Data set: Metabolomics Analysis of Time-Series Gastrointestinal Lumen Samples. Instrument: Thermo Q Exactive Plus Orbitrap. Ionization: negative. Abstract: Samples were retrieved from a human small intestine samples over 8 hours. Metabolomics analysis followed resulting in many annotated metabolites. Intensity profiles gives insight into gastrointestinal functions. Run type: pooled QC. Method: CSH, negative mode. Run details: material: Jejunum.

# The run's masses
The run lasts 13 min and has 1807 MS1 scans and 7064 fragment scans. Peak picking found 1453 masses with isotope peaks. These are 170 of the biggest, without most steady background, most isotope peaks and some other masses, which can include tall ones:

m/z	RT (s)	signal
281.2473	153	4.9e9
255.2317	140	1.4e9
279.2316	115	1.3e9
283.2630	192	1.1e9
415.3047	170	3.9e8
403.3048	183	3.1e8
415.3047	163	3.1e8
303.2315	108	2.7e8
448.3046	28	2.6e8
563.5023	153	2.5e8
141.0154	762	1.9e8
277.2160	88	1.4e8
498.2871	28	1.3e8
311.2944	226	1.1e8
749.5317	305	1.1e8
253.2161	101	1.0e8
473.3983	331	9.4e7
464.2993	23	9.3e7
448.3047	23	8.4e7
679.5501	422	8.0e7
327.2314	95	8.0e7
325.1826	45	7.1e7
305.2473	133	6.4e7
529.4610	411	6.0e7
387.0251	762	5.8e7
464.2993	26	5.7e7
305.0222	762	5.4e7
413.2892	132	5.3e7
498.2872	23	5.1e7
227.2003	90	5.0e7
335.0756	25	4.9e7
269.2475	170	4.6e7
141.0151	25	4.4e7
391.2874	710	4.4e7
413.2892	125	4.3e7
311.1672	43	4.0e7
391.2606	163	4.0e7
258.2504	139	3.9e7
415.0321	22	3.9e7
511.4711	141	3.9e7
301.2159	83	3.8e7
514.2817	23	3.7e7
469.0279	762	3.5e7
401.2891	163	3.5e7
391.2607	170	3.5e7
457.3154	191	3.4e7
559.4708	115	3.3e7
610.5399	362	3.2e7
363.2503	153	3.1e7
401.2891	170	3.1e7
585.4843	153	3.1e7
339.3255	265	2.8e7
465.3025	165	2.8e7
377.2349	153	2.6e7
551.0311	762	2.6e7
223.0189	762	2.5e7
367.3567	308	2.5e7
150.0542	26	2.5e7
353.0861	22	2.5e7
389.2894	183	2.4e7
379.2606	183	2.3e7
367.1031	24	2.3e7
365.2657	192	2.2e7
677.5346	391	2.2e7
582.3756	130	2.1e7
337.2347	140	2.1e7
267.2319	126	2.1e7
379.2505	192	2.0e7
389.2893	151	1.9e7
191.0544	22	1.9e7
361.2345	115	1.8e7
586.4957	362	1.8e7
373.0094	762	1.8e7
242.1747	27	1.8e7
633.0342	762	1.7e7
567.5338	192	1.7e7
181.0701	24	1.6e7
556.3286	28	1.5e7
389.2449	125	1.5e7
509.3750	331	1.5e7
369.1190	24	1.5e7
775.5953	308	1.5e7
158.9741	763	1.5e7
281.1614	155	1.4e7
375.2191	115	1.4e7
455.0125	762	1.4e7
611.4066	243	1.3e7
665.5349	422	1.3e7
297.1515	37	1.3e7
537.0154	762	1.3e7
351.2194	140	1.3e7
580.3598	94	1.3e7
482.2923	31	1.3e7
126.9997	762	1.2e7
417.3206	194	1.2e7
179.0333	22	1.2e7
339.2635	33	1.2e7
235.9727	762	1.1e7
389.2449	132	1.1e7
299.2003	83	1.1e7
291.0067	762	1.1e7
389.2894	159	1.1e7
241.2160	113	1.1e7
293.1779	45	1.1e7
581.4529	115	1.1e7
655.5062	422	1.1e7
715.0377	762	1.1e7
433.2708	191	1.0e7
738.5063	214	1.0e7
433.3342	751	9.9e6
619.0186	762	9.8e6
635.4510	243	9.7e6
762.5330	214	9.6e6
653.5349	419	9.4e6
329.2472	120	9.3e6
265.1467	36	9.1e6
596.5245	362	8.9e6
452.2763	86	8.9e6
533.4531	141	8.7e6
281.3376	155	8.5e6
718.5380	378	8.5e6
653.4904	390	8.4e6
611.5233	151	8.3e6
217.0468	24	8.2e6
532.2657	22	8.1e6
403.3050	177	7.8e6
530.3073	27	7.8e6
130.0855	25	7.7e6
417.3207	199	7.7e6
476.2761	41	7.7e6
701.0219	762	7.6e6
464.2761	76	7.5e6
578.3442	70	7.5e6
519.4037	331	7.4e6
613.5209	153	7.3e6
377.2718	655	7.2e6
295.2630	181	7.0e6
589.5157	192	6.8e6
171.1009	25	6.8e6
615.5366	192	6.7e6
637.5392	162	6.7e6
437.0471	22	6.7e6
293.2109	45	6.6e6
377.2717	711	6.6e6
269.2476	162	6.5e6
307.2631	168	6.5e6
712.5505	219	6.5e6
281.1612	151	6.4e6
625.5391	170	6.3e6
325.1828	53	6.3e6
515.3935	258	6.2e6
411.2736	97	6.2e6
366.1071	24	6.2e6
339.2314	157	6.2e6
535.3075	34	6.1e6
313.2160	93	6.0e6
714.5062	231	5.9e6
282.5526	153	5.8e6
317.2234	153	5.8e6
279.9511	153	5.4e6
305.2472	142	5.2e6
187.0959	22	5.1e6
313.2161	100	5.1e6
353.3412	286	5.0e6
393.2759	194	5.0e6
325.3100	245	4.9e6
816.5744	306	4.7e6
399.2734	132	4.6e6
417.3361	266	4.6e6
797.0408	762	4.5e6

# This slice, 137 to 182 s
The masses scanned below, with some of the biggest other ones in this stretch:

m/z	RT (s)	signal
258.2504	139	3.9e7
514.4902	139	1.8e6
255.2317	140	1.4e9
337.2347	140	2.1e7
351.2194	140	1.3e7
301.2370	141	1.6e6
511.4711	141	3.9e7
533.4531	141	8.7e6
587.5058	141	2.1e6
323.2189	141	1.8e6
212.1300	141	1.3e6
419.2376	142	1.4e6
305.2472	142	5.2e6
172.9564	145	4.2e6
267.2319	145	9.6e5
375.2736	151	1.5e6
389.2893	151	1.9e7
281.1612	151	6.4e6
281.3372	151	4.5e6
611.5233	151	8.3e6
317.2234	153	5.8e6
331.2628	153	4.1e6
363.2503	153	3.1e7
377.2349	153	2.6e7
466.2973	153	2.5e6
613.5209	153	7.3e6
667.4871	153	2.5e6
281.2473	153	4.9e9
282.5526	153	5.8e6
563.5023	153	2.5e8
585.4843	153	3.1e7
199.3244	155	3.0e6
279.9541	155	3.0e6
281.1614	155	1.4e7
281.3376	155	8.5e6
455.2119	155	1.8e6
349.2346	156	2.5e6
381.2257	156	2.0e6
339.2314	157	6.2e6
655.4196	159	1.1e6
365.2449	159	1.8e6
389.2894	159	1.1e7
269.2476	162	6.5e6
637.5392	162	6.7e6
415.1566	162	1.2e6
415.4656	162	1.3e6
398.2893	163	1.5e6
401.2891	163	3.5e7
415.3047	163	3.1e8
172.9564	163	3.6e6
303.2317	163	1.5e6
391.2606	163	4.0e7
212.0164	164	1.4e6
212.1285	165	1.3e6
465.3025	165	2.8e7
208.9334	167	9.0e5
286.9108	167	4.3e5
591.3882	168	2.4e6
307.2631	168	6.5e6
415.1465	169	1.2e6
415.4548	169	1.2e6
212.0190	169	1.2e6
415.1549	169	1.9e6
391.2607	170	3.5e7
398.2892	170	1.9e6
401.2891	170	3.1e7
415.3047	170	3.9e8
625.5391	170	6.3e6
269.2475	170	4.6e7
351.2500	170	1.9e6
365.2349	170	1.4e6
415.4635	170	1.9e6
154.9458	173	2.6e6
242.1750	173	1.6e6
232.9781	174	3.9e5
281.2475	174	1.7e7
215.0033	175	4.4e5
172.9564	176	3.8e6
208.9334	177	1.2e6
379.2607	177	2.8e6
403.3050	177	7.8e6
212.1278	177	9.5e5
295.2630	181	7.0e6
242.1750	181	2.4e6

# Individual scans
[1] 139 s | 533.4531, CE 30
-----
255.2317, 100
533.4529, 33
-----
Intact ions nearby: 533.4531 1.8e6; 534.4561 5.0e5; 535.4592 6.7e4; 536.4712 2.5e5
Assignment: Composition C32H62NaO4-; not identified further. This ion alone may not settle the call. (p = 0.93).
Fragment ions: m/z 255.2317 C16H31O2-; m/z 533.4529 C32H62NaO4- (precursor)

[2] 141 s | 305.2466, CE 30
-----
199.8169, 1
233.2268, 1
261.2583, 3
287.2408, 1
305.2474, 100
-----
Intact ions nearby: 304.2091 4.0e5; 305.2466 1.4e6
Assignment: Likely formula C20H34O2 ([M-H]-, ion C20H33O2-). (p = 0.92). Likely class: Fatty Acyls.
Fragment ions: m/z 233.2268 C17H29- (C3H4O2 lost); m/z 261.2583 C19H33- (CO2 lost); m/z 305.2474 C20H33O2- (precursor)

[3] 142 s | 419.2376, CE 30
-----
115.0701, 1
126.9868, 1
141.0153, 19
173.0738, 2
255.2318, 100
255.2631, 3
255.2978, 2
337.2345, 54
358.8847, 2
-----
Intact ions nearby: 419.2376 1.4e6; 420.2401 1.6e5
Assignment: Likely formula C20H34O2 ([M+CF3COO]-, ion C22H34F3O4-). This ion alone may not settle the call. (p = 0.74).
Fragment ions: m/z 255.2318 C16H31O2-

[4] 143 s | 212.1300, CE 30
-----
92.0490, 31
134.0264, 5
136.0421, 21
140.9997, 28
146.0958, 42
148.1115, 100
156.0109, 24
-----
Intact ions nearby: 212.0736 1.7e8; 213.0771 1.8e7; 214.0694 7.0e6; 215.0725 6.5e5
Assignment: No formula scored well. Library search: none. The spectrum may be mixed.

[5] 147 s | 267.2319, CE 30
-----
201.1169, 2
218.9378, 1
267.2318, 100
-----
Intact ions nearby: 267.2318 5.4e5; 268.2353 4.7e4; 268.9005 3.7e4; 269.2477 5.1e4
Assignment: Ion formula probably C17H31O2-. This scan alone may not settle the call.

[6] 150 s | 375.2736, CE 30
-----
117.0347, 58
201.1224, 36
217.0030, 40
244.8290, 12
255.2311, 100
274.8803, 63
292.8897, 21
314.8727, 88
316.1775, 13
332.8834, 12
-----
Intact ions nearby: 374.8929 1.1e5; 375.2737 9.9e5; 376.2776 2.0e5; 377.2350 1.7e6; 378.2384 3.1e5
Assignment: Ion formula probably C20H39O6-. This scan alone may not settle the call. Some main peaks are unassigned, so the spectrum may be mixed.

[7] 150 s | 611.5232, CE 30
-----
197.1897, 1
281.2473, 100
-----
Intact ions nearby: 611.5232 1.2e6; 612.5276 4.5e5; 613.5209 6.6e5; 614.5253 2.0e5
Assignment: Ion formula probably C37H71O6-.
Fragment ions: m/z 281.2473 C18H33O2-

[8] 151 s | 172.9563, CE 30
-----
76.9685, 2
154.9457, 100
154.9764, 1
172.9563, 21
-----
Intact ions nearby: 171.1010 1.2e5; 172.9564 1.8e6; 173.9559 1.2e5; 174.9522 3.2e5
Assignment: Composition C7H3Cl2O-; not identified further. May be an in-source fragment. (p = 0.91)

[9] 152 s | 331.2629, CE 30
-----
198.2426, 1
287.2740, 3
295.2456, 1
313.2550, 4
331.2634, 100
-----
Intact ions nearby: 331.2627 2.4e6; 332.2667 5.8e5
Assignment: Composition C22H35O2-; not identified further.

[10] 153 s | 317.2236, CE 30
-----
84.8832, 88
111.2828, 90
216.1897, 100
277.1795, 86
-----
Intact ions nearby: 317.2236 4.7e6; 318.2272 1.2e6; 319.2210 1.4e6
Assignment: Ion formula probably C18H34ClO2-. This ion alone may not settle the call. Some main peaks are unassigned, so the spectrum may be mixed.

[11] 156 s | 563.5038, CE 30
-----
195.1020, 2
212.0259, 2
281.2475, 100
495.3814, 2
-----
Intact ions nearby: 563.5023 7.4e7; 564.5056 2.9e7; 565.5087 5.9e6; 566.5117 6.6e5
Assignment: Appears at about the same time as scan 10, and together they fit one molecule, C18H34O2, as [M+Cl]- there and [2M-H]- here. The ion is then C36H67O4-.
Fragment ions: m/z 281.2475 C18H33O2-

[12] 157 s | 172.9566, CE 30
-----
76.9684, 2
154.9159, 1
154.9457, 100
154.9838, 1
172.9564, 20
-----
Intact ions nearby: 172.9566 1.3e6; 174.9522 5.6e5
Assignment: Composition C7H3Cl2O-; not identified further. May be an in-source fragment. (p = 0.95)

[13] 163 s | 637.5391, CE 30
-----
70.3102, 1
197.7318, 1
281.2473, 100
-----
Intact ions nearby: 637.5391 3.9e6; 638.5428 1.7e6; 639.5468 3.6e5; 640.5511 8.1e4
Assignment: Composition C39H73O6-; not identified further. This scan alone may not settle the call. (p = 0.95).
Fragment ions: m/z 281.2473 C18H33O2-

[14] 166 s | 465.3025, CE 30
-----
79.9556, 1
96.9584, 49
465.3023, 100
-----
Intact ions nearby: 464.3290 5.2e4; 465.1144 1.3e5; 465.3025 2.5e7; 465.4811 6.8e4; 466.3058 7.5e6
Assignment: Composition C27H45O4S-; not identified further. This scan alone may not settle the call.

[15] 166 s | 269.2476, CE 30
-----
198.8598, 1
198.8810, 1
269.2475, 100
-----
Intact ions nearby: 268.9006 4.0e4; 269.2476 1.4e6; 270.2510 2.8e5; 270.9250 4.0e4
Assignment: Ion formula probably C17H33O2-. This scan alone may not settle the call.

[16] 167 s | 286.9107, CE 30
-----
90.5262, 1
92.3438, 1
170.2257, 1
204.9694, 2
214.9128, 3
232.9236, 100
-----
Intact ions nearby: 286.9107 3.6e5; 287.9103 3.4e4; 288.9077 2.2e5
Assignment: Likely metal adduct ion. (p = 0.62)

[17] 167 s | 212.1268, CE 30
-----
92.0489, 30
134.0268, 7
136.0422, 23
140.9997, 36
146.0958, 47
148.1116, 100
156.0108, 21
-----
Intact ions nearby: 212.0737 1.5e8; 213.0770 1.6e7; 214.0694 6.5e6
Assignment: Precursor loses CH2O2 + H2O to 148.1116. No formula scored well. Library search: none. The spectrum may be mixed.

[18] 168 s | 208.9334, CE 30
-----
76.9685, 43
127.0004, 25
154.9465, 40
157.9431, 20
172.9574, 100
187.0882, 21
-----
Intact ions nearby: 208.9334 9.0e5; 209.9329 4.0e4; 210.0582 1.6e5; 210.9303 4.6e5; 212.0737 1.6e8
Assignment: Ion formula probably C7H4Cl3O-. This scan alone may not settle the call.

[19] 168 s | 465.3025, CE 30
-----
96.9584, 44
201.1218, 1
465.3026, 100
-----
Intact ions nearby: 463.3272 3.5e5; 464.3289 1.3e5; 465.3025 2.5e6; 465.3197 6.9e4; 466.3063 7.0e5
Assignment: Composition C27H45O4S-; not identified further. This scan alone may not settle the call.

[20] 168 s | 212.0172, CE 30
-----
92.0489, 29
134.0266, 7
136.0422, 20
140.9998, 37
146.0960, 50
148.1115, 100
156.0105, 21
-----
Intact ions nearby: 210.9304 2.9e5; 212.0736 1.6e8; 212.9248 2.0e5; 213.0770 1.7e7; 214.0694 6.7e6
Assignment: No formula scored well. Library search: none. The spectrum may be mixed.

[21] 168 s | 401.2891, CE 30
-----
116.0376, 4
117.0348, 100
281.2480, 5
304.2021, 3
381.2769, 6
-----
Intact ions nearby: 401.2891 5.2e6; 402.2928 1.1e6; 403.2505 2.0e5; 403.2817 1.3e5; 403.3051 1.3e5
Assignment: Composition C22H41O6-; not identified further. This scan alone may not settle the call. (p = 0.90).
Fragment ions: m/z 117.0348 C8H5O-; m/z 281.2480 C18H33O2-

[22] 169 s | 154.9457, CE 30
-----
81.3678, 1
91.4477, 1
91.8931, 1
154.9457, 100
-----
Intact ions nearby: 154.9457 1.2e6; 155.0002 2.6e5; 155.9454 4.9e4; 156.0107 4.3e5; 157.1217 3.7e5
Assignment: Ion formula probably C7HCl2-. May be an in-source fragment.

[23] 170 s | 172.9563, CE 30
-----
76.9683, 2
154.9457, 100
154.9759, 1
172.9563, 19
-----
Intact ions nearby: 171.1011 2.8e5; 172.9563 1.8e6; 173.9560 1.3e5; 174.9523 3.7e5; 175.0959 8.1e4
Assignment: Ion formula probably C7H3Cl2O-. May be an in-source fragment. (p = 0.83)

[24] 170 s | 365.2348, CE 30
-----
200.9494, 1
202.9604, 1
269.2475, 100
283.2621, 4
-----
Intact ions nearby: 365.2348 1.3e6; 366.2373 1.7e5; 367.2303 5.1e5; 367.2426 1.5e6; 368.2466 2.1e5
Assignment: Ion formula probably C18H37O5S-. (p = 0.55).
Fragment ions: m/z 269.2475 C17H33O2- (CH4O3S lost); m/z 283.2621 C18H35O2- (H2O3S lost)
Chance of each structure for C16H34O3S [M+CH3COO]-: 1-Hexadecanesulfonic acid, CCCCCCCCCCCCCCCCS(=O)(=O)O 0.26; other 0.74

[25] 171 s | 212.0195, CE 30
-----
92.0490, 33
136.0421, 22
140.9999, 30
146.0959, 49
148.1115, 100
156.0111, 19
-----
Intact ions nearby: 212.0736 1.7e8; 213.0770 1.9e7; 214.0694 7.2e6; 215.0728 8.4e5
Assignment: No formula scored well. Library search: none. The spectrum may be mixed.

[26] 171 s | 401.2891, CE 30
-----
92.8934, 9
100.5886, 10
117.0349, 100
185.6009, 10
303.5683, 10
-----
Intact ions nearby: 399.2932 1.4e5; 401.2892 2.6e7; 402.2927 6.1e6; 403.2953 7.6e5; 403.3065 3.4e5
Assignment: Composition C22H41O6-; not identified further. This scan alone may not settle the call. (p = 0.91).
Fragment ions: m/z 117.0349 C8H5O-

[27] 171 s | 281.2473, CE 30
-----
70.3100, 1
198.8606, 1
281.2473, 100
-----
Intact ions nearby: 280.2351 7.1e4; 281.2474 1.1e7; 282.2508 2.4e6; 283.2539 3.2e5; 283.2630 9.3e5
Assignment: Composition C18H33O2-; not identified further. This scan alone may not settle the call.

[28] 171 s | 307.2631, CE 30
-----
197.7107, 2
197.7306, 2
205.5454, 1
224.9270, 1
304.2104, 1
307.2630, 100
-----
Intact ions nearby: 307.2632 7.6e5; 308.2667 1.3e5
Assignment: Ion formula probably C20H35O2-. This scan alone may not settle the call.

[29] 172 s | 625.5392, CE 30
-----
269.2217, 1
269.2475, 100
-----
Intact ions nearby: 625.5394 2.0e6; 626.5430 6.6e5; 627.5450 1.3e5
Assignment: Ion formula probably C38H73O6-. (p = 0.81). Likely class: Glycerolipids.
Fragment ions: m/z 269.2475 C17H33O2-

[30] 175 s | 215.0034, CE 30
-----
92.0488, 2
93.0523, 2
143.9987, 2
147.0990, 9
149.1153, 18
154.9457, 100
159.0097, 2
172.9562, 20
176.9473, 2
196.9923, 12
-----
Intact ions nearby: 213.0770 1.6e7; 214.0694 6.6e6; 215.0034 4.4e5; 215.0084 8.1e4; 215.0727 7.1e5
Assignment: Ranked ion formulas (unconfirmed): C10H9Cl2O- 0.42. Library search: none. The spectrum may be mixed.

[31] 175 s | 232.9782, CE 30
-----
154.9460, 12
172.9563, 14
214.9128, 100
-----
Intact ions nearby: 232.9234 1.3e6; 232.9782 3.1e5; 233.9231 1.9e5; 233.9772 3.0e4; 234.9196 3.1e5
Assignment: Likely inorganic or metal-containing ion. (p = 0.80) The spectrum may be mixed.

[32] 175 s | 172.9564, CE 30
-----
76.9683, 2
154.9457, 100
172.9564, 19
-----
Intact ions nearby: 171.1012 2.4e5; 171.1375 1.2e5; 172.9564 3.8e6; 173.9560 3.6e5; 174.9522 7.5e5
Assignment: Ion formula probably C7H3Cl2O-. May be an in-source fragment. (p = 0.83)

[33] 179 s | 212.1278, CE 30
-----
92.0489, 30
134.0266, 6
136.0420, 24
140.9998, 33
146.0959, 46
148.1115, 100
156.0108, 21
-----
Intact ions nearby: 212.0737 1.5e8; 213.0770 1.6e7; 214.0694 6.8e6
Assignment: Precursor loses CH2O2 + H2O to 148.1115. No formula scored well. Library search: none. The spectrum may be mixed.

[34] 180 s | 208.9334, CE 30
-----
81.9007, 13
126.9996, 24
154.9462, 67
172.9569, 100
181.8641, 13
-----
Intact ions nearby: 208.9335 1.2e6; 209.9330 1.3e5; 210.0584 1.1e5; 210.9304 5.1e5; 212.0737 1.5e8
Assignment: Ion formula probably C7H4Cl3O-. This scan alone may not settle the call.

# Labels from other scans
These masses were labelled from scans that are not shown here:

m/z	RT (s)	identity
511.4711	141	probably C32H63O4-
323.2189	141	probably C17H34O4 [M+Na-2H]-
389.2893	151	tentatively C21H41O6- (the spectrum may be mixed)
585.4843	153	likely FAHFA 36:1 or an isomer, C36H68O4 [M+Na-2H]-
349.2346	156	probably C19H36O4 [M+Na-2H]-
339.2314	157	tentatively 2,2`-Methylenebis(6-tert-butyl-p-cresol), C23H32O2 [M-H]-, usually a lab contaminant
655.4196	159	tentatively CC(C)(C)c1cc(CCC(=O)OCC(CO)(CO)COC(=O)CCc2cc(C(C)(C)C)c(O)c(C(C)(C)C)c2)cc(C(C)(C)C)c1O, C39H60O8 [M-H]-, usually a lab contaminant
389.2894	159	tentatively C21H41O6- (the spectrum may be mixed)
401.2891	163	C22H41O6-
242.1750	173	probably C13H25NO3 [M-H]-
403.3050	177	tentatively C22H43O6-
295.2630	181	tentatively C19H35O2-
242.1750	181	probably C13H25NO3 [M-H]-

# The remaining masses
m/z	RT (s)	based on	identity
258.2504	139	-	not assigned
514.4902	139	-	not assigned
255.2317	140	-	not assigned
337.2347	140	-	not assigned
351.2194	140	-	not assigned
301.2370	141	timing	probably [M-H]- of the molecule that gives 323.2189 (C17H34O4)
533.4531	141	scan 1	probably C32H62NaO4-
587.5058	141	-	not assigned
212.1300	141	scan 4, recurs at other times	not assigned (perhaps background, or a peak's tail)
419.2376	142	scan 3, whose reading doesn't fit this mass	not assigned
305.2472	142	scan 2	probably C20H34O2 [M-H]-
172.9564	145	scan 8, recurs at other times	probably C7H3Cl2O- (perhaps background, or a peak's tail)
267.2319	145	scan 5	tentatively C17H31O2-
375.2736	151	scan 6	tentatively C20H39O6- (the spectrum may be mixed)
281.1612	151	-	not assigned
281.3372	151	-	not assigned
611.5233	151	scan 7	tentatively C37H71O6-
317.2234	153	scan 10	tentatively C18H34ClO2- (the spectrum may be mixed), which with 281.2473 and 363.2503 fits [M+Cl]- of C18H34O2
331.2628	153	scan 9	probably C22H35O2-
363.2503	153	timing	probably [M-H+CH3COONa]- of the molecule that gives 317.2234 (tentatively C18H34O2)
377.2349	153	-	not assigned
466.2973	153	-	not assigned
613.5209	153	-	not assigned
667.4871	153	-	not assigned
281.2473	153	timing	probably [M-H]- of the molecule that gives 317.2234 (tentatively C18H34O2)
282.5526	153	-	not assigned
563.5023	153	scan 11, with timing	probably [M-H]- of the molecule that gives 585.4843 (likely FAHFA 36:1 or an isomer)
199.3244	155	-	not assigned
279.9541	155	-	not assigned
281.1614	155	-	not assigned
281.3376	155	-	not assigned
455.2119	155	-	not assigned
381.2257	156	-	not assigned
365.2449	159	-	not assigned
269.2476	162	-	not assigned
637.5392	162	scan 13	probably C39H73O6-
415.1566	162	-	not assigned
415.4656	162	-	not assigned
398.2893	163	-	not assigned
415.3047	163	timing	probably [M+CH3COO]- of the molecule that gives 401.2891 (C21H40O4)
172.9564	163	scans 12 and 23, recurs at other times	probably C7H3Cl2O- (perhaps background, or a peak's tail)
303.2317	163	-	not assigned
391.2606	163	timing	probably [M+Cl]- of the molecule that gives 401.2891 (C21H40O4)
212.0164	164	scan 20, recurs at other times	not assigned (perhaps background, or a peak's tail)
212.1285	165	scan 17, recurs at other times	not assigned (perhaps background, or a peak's tail)
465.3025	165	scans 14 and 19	probably C27H45O4S-
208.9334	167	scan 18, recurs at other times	tentatively C7H4Cl3O- (perhaps background, or a peak's tail)
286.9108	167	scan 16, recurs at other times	probably a metal adduct ion (perhaps background, or a peak's tail)
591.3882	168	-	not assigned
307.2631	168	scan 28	tentatively C20H35O2-
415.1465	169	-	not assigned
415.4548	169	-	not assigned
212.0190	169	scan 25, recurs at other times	not assigned (perhaps background, or a peak's tail)
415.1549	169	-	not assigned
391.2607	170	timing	probably [M+Cl]- of the molecule that gives 401.2891 (C21H40O4)
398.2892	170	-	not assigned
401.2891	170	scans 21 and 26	probably C22H41O6-, which with 415.3047 and 391.2607 fits [M+HCOO]- of C21H40O4
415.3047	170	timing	probably [M+CH3COO]- of the molecule that gives 401.2891 (C21H40O4)
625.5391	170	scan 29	tentatively C38H73O6-
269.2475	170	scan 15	tentatively C17H33O2-
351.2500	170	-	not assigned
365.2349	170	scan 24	tentatively C18H37O5S-
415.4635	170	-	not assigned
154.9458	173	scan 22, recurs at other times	tentatively C7HCl2- (perhaps background, or a peak's tail)
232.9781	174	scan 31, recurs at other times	probably an inorganic or metal-containing ion (perhaps background, or a peak's tail)
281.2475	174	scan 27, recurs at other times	probably C18H33O2- (perhaps background, or a peak's tail)
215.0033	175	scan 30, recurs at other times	not assigned (perhaps background, or a peak's tail)
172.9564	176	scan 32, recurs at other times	tentatively C7H3Cl2O- (perhaps background, or a peak's tail)
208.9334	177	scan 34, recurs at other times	tentatively C7H4Cl3O- (perhaps background, or a peak's tail)
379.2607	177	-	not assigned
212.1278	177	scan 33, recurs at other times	not assigned (perhaps background, or a peak's tail)

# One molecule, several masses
- At 141 s, 2 masses probably come from one molecule, C17H34O4: 323.2189 [M+Na-2H]- and 301.2370 [M-H]-.
- At 153 s, 3 masses probably come from one molecule, C18H34O2: 317.2234 [M+Cl]-, 281.2473 [M-H]- and 363.2503 [M-H+CH3COONa]-.
- At 153 s, 2 masses probably come from one molecule, likely FAHFA 36:1 or an isomer (C36H68O4): 585.4843 [M+Na-2H]- and 563.5023 [M-H]-.
- At 163 s, 3 masses probably come from one molecule, C21H40O4: 401.2891 [M+HCOO]-, 415.3047 [M+CH3COO]- and 391.2606 [M+Cl]-.
- At 170 s, 3 masses probably come from one molecule, C21H40O4: 401.2891 [M+HCOO]-, 415.3047 [M+CH3COO]- and 391.2607 [M+Cl]-.